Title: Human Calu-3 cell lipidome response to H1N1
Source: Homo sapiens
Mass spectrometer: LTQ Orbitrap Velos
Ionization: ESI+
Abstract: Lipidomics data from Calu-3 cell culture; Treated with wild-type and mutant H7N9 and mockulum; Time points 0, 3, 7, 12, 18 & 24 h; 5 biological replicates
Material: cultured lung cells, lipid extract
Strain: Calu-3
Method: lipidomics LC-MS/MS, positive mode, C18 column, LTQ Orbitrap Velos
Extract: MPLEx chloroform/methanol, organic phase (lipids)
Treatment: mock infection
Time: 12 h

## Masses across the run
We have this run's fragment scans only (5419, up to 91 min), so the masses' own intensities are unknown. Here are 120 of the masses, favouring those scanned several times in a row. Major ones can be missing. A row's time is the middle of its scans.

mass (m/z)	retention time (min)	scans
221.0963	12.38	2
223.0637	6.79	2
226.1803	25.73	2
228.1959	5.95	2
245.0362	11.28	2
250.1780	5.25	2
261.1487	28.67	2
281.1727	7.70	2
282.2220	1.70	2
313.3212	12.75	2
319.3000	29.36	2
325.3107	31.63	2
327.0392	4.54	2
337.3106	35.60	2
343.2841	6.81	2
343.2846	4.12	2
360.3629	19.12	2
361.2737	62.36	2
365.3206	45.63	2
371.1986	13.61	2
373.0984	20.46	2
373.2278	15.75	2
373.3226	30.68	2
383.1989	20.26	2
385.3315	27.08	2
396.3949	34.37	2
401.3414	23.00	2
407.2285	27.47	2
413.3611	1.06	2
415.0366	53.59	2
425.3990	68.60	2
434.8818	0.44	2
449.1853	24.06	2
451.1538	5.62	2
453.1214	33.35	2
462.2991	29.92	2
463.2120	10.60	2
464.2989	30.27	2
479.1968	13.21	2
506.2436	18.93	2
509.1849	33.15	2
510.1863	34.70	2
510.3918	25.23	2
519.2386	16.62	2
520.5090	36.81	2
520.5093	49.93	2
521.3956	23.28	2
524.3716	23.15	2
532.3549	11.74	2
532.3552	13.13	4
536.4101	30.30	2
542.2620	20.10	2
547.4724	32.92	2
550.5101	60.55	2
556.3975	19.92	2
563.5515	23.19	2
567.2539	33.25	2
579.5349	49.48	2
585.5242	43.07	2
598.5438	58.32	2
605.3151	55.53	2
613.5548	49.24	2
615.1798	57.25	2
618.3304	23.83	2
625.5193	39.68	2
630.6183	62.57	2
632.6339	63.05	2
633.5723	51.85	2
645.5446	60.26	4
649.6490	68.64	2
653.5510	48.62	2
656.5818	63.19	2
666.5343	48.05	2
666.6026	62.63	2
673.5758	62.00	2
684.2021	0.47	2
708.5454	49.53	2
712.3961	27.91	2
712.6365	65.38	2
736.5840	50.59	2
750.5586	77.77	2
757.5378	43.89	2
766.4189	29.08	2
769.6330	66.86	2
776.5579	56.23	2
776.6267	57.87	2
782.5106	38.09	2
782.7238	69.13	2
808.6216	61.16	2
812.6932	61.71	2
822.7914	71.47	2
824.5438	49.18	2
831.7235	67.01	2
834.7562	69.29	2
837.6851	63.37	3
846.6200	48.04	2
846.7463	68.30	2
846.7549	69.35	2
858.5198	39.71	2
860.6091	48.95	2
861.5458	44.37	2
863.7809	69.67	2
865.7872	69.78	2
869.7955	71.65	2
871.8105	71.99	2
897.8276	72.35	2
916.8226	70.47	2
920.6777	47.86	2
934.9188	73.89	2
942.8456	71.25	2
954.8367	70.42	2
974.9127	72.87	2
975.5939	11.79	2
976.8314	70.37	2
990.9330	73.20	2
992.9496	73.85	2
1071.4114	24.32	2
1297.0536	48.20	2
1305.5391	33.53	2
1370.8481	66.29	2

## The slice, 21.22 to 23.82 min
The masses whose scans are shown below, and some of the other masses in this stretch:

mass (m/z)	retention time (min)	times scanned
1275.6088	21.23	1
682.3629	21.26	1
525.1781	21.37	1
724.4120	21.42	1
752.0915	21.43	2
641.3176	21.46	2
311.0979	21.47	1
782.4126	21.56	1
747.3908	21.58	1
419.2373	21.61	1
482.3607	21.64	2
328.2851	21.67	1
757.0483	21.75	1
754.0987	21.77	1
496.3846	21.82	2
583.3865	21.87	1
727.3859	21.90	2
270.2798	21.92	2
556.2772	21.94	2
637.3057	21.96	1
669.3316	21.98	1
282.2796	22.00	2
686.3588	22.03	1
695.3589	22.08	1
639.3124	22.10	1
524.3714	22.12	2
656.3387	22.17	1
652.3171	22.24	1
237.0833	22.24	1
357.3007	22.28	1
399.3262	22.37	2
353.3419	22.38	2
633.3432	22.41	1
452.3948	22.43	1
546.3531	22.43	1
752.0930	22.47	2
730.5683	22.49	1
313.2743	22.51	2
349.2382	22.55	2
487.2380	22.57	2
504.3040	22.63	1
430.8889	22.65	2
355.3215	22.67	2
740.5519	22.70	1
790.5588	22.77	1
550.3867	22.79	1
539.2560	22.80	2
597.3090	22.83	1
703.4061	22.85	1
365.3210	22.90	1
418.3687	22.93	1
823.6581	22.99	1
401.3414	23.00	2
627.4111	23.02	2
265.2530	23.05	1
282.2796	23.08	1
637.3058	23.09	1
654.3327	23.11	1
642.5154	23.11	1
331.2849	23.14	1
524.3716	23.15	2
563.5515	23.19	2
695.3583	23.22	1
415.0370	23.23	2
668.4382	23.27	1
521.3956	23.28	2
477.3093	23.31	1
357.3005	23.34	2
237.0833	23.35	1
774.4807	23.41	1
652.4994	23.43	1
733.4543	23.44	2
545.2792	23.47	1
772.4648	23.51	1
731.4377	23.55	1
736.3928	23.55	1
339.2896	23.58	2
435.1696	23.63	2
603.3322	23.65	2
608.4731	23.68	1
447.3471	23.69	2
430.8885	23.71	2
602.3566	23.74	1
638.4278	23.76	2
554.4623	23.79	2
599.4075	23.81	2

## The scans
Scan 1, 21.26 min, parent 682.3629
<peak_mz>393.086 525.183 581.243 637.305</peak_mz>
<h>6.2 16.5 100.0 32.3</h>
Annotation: Losses from the precursor: C2H7N to 637.305. Ranked ion formulas (unconfirmed): C31H56NO15+ 0.38. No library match.

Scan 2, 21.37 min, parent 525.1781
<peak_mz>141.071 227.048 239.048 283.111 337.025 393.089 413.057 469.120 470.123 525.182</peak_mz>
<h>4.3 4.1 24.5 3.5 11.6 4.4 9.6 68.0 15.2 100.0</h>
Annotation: Likely formula C25H34O8P2 ([M+H]+, ion C25H35O8P2+). (p = 0.75).
Peak formulas, by exact mass: m/z 525.182 C25H35O8P2+ (precursor); m/z 469.120 C21H27O8P2+; m/z 413.057 C17H19O8P2+; m/z 393.089 C22H18O5P+; m/z 337.025 C11H15O8P2+; m/z 239.048 C11H12O4P+; m/z 227.048 C10H12O4P+; m/z 141.071 C11H9+
Structure candidates for C25H34O8P2 [M+H]+, most likely first: CC(C)(C)c1ccc(OP2(=O)OCC3(CO2)COP(=O)(Oc2ccc(C(C)(C)C)cc2)OC3)cc1 (in silico): 0.12; CC(C)(C)c1ccccc1OP1(=O)OCC2(CO1)COP(=O)(Oc1ccccc1C(C)(C)C)OC2 (in silico): 0.05; none of these: 0.83

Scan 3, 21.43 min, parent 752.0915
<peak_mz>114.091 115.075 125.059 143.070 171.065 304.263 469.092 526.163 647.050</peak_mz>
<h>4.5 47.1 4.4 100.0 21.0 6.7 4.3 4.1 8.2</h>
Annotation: Small ions: 143.070 C7H11O3+, 115.075 C6H11O2+. Formula: undetermined. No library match.

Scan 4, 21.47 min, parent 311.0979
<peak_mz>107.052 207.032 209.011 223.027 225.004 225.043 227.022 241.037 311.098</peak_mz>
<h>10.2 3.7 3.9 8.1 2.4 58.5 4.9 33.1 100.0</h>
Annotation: Reads as siloxane background ion. (p = 0.95)

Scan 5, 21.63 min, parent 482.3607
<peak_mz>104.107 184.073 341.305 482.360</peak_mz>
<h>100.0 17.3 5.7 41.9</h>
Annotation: Probably LPC O-16:0, C24H52NO6P, as [M+H]+. (p = 0.83).
Peak formulas, by exact mass: m/z 482.360 C24H53NO6P+ (precursor); m/z 341.305 C21H41O3+; m/z 184.073 C5H15NO4P+; m/z 104.107 C5H14NO+

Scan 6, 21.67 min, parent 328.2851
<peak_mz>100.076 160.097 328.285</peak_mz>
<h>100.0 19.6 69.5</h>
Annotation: Likely formula C19H37NO3 ([M+H]+, ion C19H38NO3+). (p = 0.97).
Peak formulas, by exact mass: m/z 328.285 C19H38NO3+ (precursor); m/z 160.097 C7H14NO3+; m/z 100.076 C5H10NO+
Structure candidates for C19H37NO3 [M+H]+, most likely first: dodecyl 3-morpholin-4-ylpropanoate, CCCCCCCCCCCCOC(=O)CCN1CCOCC1: 0.23; none of these: 0.77

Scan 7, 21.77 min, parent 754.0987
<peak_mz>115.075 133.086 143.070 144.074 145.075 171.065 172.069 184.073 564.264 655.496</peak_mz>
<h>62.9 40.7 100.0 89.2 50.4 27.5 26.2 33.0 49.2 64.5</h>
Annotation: Small ions: 133.086 C6H13O3+, 115.075 C6H11O2+. Formula: undetermined. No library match.

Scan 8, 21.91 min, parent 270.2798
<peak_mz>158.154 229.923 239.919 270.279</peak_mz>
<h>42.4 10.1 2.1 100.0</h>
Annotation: The ion is C17H36NO+. (p = 0.93).
Peak formulas, by exact mass: m/z 270.279 C17H36NO+ (precursor); m/z 158.154 C9H20NO+
Structure candidates for C17H35NO [M+H]+, most likely first: N-octylnonanamide, CCCCCCCCNC(=O)CCCCCCCC: 0.10; none of these: 0.90

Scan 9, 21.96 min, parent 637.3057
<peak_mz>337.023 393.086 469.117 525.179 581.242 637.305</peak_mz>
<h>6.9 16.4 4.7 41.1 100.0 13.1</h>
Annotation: Losses from the precursor: C4H8 to 581.242. Ranked ion formulas (unconfirmed): C27H50NaO15+ 0.40. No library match.

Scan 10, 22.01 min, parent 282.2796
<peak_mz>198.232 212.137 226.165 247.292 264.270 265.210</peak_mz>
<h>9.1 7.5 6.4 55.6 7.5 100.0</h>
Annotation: Best ion formula, uncertain: C18H36NO+. Some main peaks are unassigned, so the spectrum may be mixed.

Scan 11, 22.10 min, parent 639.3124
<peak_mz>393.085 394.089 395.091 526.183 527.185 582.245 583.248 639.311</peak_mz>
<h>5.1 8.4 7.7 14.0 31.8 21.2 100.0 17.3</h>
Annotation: Losses from the precursor: C4H8 to 583.248. Formula: undetermined. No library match.

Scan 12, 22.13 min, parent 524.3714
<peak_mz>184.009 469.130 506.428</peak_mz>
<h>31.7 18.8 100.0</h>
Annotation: The ion is C26H55NO7P+. This scan alone may not settle the call. Some main peaks are unassigned, so the spectrum may be mixed.

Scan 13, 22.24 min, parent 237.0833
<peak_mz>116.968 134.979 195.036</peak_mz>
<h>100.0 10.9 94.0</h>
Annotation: Reads as inorganic or metal-containing ion. (p = 0.93)

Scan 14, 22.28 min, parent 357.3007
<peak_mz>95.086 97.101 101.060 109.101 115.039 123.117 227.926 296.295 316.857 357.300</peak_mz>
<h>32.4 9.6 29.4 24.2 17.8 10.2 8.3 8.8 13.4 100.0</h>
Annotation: Likely formula C21H40O4 ([M+H]+, ion C21H41O4+). This scan alone may not settle the call. (p = 0.86).
Peak formulas, by exact mass: m/z 357.300 C21H41O4+ (precursor); m/z 123.117 C9H15+; m/z 115.039 C5H7O3+; m/z 109.101 C8H13+; m/z 101.060 C5H9O2+; m/z 97.101 C7H13+; m/z 95.086 C7H11+
Structure candidates for C21H40O4 [M+H]+, most likely first: 5-hexadecoxy-5-oxopentanoic acid, CCCCCCCCCCCCCCCCOC(=O)CCCC(=O)O: 0.07; none of these: 0.93

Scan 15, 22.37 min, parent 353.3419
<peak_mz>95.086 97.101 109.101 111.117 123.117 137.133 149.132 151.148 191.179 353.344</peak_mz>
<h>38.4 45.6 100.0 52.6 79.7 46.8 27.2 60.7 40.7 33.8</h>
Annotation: Likely formula C23H44O2 ([M+H]+, ion C23H45O2+). (p = 0.93).
Peak formulas, by exact mass: m/z 353.344 C23H45O2+ (precursor); m/z 191.179 C14H23+; m/z 151.148 C11H19+; m/z 149.132 C11H17+; m/z 137.133 C10H17+; m/z 123.117 C9H15+; m/z 111.117 C8H15+; m/z 109.101 C8H13+; m/z 97.101 C7H13+; m/z 95.086 C7H11+

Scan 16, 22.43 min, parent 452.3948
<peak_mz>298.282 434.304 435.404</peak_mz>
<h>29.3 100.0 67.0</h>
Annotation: Best ion formula, uncertain: C24H54NO6+. This scan alone may not settle the call. Some main peaks are unassigned, so the spectrum may be mixed.

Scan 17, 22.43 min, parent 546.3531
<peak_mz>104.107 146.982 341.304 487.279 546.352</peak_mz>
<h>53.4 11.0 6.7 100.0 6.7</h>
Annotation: A weak lead: LPC 18:0, C26H54NO7P, [M+Na]+. (p = 0.55).
Peak formulas, by exact mass: m/z 546.352 C26H54NNaO7P+ (precursor); m/z 487.279 C23H45NaO7P+; m/z 341.304 C21H41O3+; m/z 146.982 C2H5NaO4P+; m/z 104.107 C5H14NO+

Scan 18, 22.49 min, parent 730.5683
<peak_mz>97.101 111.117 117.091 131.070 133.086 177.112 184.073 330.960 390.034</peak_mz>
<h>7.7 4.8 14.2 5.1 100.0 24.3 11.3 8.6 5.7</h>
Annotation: Tentatively CCCCCCCCCCCCCCCOCCOCCOCCOCCOCCOCCOCCOCCOCCOCCOCCO or a related isomer (C37H76O12, [M+NH4]+). (p = 0.55). Likely class: Organooxygen compounds.
Peak formulas, by exact mass: m/z 177.112 C8H17O4+; m/z 133.086 C6H13O3+; m/z 131.070 C6H11O3+; m/z 117.091 C6H13O2+; m/z 111.117 C8H15+; m/z 97.101 C7H13+

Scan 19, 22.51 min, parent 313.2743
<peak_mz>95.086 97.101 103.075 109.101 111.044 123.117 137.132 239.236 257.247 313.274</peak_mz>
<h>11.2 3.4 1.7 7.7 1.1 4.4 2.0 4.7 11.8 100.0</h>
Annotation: The ion is C19H37O3+. (p = 1.00). Likely class: Glycerolipids.
Peak formulas, by exact mass: m/z 313.274 C19H37O3+ (precursor); m/z 257.247 C16H33O2+; m/z 239.236 C16H31O+; m/z 137.132 C10H17+; m/z 123.117 C9H15+; m/z 111.044 C6H7O2+; m/z 109.101 C8H13+; m/z 103.075 C5H11O2+; m/z 97.101 C7H13+; m/z 95.086 C7H11+

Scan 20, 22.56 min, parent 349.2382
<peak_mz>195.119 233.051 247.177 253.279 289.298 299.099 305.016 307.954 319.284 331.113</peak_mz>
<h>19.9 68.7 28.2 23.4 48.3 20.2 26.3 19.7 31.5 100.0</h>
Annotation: Best ion formula, uncertain: C21H33O4+. This scan alone may not settle the call.

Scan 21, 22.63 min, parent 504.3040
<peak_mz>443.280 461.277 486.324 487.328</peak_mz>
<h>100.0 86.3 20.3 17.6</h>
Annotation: Best ion formula, uncertain: C23H48NNaO7P+. This scan alone may not settle the call. Some main peaks are unassigned, so the spectrum may be mixed.

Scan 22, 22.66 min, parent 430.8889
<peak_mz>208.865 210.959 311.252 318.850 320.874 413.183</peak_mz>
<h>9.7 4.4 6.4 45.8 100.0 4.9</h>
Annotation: Reads as inorganic or metal-containing ion. (p = 0.80)

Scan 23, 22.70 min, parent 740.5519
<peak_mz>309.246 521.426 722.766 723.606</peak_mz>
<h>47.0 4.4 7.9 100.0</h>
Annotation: The ion is C38H78NO12+. This scan alone may not settle the call. Some main peaks are unassigned, so the spectrum may be mixed.

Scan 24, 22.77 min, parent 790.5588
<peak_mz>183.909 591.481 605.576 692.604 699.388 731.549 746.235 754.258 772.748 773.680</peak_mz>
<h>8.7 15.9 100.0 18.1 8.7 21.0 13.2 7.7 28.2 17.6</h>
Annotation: Best ion formula, uncertain: C42H81NO10P+. (p = 0.76) Likely class: Glycerophospholipids.

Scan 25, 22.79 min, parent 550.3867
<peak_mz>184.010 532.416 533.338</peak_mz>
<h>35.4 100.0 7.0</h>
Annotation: The ion is C28H57NO7P+. This scan alone may not settle the call. Some main peaks are unassigned, so the spectrum may be mixed.

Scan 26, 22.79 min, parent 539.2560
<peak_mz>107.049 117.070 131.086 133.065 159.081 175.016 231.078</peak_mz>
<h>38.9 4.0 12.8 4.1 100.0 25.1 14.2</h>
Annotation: Small ions: 131.086 C10H11+, 107.049 C7H7O+. Ranked ion formulas (unconfirmed): C31H40O6P+ 0.43. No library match.

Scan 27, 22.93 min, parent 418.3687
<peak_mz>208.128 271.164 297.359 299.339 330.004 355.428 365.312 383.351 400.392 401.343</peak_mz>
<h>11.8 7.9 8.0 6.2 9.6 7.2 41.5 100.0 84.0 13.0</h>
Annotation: Best ion formula, uncertain: C27H48NO2+. Some main peaks are unassigned, so the spectrum may be mixed.

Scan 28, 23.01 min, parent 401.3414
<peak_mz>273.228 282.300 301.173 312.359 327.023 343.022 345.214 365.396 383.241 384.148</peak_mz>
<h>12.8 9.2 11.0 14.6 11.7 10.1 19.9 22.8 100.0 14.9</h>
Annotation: Best ion formula, uncertain: C27H45O2+. Some main peaks are unassigned, so the spectrum may be mixed.

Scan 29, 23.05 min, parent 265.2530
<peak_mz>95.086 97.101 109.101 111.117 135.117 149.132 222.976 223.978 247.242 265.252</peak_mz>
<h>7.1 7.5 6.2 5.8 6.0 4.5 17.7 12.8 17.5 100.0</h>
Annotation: The ion is C18H33O+. (p = 1.00). Likely class: Fatty Acyls.
Peak formulas, by exact mass: m/z 265.252 C18H33O+ (precursor); m/z 247.242 C18H31+; m/z 149.132 C11H17+; m/z 135.117 C10H15+; m/z 111.117 C8H15+; m/z 109.101 C8H13+; m/z 97.101 C7H13+; m/z 95.086 C7H11+

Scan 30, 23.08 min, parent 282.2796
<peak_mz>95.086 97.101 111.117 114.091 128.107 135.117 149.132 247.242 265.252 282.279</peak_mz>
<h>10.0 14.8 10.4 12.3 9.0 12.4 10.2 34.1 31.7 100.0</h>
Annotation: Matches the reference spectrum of FA 18:1 amide: C18H35NO, ion [M+H]+.
Peak formulas, by exact mass: m/z 282.279 C18H36NO+ (precursor); m/z 265.252 C18H33O+; m/z 247.242 C18H31+; m/z 149.132 C11H17+; m/z 135.117 C10H15+; m/z 128.107 C7H14NO+; m/z 114.091 C6H12NO+; m/z 111.117 C8H15+; m/z 97.101 C7H13+; m/z 95.086 C7H11+

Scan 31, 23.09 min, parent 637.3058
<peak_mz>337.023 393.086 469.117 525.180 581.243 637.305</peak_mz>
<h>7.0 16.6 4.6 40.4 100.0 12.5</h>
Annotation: Best ion formula, uncertain: C33H51O8P2+. This ion alone may not settle the call. (p = 0.70).
Peak formulas, by exact mass: m/z 637.305 C33H51O8P2+ (precursor); m/z 581.243 C29H43O8P2+; m/z 525.180 C25H35O8P2+; m/z 469.117 C21H27O8P2+; m/z 393.086 C15H23O8P2+; m/z 337.023 C11H15O8P2+

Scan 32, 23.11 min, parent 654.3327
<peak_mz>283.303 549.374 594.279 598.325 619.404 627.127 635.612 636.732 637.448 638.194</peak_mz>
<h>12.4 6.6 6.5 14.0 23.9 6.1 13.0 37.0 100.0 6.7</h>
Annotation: Best ion formula, uncertain: C33H54NO8P2+. This scan alone may not settle the call. Some main peaks are unassigned, so the spectrum may be mixed.

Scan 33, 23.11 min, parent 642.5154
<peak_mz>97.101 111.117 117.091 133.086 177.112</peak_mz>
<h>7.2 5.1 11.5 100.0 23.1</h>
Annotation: Likely formula C33H68O10 ([M+NH4]+, ion C33H72NO10+). (p = 0.99). Likely class: Organooxygen compounds.
Peak formulas, by exact mass: m/z 177.112 C8H17O4+; m/z 133.086 C6H13O3+; m/z 117.091 C6H13O2+; m/z 111.117 C8H15+; m/z 97.101 C7H13+

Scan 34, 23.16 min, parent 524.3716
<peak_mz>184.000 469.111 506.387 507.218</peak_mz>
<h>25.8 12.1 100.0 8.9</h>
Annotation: Best ion formula, uncertain: C26H55NO7P+. This scan alone may not settle the call. Some main peaks are unassigned, so the spectrum may be mixed.

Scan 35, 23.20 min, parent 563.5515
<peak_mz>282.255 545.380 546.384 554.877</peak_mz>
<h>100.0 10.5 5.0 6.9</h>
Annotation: Best ion formula, uncertain: C36H71N2O2+. This ion alone may not settle the call. (p = 0.54)

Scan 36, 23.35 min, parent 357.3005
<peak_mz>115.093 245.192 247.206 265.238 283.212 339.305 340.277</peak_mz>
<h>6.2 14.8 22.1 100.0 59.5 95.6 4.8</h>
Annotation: The ion is C21H41O4+. This scan alone may not settle the call. Some main peaks are unassigned, so the spectrum may be mixed.

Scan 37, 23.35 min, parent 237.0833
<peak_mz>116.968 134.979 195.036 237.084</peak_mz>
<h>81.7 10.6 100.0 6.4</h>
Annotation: Reads as inorganic or metal-containing ion. (p = 0.93)

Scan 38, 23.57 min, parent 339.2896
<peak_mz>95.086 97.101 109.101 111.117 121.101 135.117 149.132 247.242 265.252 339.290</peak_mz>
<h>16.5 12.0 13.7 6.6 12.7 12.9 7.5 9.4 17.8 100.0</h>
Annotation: Likely formula C21H40O4 ([M+H-H2O]+, ion C21H39O3+). (p = 0.85).
Peak formulas, by exact mass: m/z 339.290 C21H39O3+ (precursor); m/z 265.252 C18H33O+; m/z 247.242 C18H31+; m/z 149.132 C11H17+; m/z 135.117 C10H15+; m/z 121.101 C9H13+; m/z 111.117 C8H15+; m/z 109.101 C8H13+; m/z 97.101 C7H13+; m/z 95.086 C7H11+

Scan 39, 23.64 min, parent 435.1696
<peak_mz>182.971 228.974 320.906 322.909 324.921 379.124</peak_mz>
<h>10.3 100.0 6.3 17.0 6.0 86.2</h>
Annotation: Best ion formula, uncertain: C19H33O7P2+. This scan alone may not settle the call. Some main peaks are unassigned, so the spectrum may be mixed.

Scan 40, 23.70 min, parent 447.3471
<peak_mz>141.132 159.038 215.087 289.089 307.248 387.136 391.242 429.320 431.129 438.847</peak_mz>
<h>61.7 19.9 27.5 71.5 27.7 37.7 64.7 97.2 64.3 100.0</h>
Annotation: Best ion formula, uncertain: C28H47O4+. Some main peaks are unassigned, so the spectrum may be mixed.

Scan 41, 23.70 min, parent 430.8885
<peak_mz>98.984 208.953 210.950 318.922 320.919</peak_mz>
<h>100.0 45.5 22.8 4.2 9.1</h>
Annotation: Reads as inorganic or metal-containing ion. (p = 0.80)

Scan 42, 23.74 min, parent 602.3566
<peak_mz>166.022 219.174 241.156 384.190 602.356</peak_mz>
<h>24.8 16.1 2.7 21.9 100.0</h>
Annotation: [M+Na]+ of C34H49N3O5, probably Cn1c(=O)n(Cc2cc(C(C)(C)C)c(O)c(C(C)(C)C)c2)c(=O)n(Cc2cc(C(C)(C)C)c(O)c(C(C)(C)C)c2)c1=O. (p = 0.77). Likely class: Benzene and substituted derivatives.
Peak formulas, by exact mass: m/z 602.356 C34H49N3NaO5+ (precursor); m/z 384.190 C19H27N3NaO4+; m/z 241.156 C15H22NaO+; m/z 219.174 C15H23O+ (*Cc1cc(C(C)(C)C)c(O)c(C(C)(C)C)c1); m/z 166.022 C4H5N3NaO3+
Structure candidates for C34H49N3O5 [M+Na]+, most likely first: Cn1c(=O)n(Cc2cc(C(C)(C)C)c(O)c(C(C)(C)C)c2)c(=O)n(Cc2cc(C(C)(C)C)c(O)c(C(C)(C)C)c2)c1=O: 0.77; none of these: 0.23

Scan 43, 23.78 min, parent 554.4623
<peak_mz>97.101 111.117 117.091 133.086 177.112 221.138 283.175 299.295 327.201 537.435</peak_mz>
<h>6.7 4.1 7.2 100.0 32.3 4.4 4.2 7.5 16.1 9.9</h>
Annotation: Tentatively CCCCCCCCCCCCCCCOCCOCCOCCOCCOCCOCCOCCO or a related isomer (C29H60O8, [M+NH4]+). (p = 0.53).
Peak formulas, by exact mass: m/z 537.435 C29H61O8+; m/z 327.201 C14H31O8+; m/z 299.295 C19H39O2+; m/z 283.175 C12H27O7+; m/z 117.091 C6H13O2+; m/z 111.117 C8H15+; m/z 97.101 C7H13+

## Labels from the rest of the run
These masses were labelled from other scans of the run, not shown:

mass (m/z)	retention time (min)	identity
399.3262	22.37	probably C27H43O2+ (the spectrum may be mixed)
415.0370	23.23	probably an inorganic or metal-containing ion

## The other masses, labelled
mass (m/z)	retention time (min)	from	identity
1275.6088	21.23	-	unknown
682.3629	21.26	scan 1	unknown
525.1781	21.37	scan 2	probably C25H34O8P2 [M+H]+
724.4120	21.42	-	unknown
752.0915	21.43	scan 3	unknown
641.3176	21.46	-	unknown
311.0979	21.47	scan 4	probably a siloxane background ion
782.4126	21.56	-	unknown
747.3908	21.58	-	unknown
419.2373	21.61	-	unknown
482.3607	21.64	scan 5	likely LPC O-16:0, C24H52NO6P [M+H]+
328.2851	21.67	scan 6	probably C19H37NO3 [M+H]+
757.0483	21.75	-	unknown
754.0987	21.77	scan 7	unknown
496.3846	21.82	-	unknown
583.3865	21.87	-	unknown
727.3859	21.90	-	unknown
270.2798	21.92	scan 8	C17H36NO+
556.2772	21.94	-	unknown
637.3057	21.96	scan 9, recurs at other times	unknown (perhaps background, or a peak's tail)
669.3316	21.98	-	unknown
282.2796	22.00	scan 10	tentatively C18H36NO+ (the spectrum may be mixed)
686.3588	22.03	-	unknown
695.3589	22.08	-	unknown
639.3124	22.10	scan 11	unknown
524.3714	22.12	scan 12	probably C26H55NO7P+ (the spectrum may be mixed)
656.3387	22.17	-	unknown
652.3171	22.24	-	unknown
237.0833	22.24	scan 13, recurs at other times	probably an inorganic or metal-containing ion (perhaps background, or a peak's tail)
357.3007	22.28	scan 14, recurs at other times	probably C21H40O4 [M+H]+ (perhaps background, or a peak's tail)
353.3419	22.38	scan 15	probably C23H44O2 [M+H]+
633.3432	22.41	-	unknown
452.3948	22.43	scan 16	tentatively C24H54NO6+ (the spectrum may be mixed)
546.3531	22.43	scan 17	tentatively LPC 18:0, C26H54NO7P [M+Na]+
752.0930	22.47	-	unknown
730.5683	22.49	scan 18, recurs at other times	tentatively CCCCCCCCCCCCCCCOCCOCCOCCOCCOCCOCCOCCOCCOCCOCCOCCO or an isomer, C37H76O12 [M+NH4]+, usually a lab contaminant (perhaps background, or a peak's tail)
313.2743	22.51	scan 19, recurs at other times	C19H37O3+ (perhaps background, or a peak's tail)
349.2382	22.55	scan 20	tentatively C21H33O4+
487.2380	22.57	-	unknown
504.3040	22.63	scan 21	tentatively C23H48NNaO7P+ (the spectrum may be mixed)
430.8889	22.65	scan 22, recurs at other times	probably an inorganic or metal-containing ion (perhaps background, or a peak's tail)
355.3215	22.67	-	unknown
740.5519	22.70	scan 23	probably C38H78NO12+ (the spectrum may be mixed)
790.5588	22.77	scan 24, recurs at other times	tentatively C42H81NO10P+ (perhaps background, or a peak's tail)
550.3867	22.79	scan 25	probably C28H57NO7P+ (the spectrum may be mixed)
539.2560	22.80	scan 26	unknown
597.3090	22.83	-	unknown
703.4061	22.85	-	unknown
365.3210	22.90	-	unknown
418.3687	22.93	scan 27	tentatively C27H48NO2+ (the spectrum may be mixed)
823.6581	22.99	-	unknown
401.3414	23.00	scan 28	tentatively C27H45O2+ (the spectrum may be mixed)
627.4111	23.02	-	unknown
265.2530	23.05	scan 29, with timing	probably [M+H-NH3]+ of the molecule that gives 282.2796 (putatively FA 18:1 amide), usually a lab contaminant
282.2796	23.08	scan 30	putatively FA 18:1 amide, C18H35NO [M+H]+, usually a lab contaminant
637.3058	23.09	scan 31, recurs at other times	tentatively C33H51O8P2+ (perhaps background, or a peak's tail)
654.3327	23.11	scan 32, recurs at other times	tentatively C33H54NO8P2+ (the spectrum may be mixed) (perhaps background, or a peak's tail)
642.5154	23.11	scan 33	probably C33H68O10 [M+NH4]+
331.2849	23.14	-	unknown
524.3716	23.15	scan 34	tentatively C26H55NO7P+ (the spectrum may be mixed)
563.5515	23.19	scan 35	tentatively C36H71N2O2+
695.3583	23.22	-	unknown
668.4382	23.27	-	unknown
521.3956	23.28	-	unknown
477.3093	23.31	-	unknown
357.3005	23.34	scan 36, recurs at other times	probably C21H41O4+ (the spectrum may be mixed) (perhaps background, or a peak's tail)
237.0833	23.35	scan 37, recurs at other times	probably an inorganic or metal-containing ion (perhaps background, or a peak's tail)
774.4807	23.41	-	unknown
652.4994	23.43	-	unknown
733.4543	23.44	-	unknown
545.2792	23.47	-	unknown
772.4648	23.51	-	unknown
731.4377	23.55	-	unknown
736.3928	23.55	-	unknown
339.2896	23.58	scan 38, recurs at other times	probably C21H40O4 [M+H-H2O]+ (perhaps background, or a peak's tail)
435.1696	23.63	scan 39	tentatively C19H33O7P2+ (the spectrum may be mixed)
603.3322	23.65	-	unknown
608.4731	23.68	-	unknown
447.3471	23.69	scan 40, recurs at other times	tentatively C28H47O4+ (the spectrum may be mixed) (perhaps background, or a peak's tail)
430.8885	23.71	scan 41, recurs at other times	probably an inorganic or metal-containing ion (perhaps background, or a peak's tail)
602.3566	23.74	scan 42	likely Cn1c(=O)n(Cc2cc(C(C)(C)C)c(O)c(C(C)(C)C)c2)c(=O)n(Cc2cc(C(C)(C)C)c(O)c(C(C)(C)C)c2)c1=O, C34H49N3O5 [M+Na]+, usually a lab contaminant
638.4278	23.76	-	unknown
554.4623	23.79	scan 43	tentatively CCCCCCCCCCCCCCCOCCOCCOCCOCCOCCOCCOCCO or an isomer, C29H60O8 [M+NH4]+, usually a lab contaminant
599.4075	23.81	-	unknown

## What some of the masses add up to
- At 23.08 min, 2 masses probably come from one molecule, putatively FA 18:1 amide (C18H35NO), usually a lab contaminant: 282.2796 [M+H]+ and 265.2530 [M+H-NH3]+.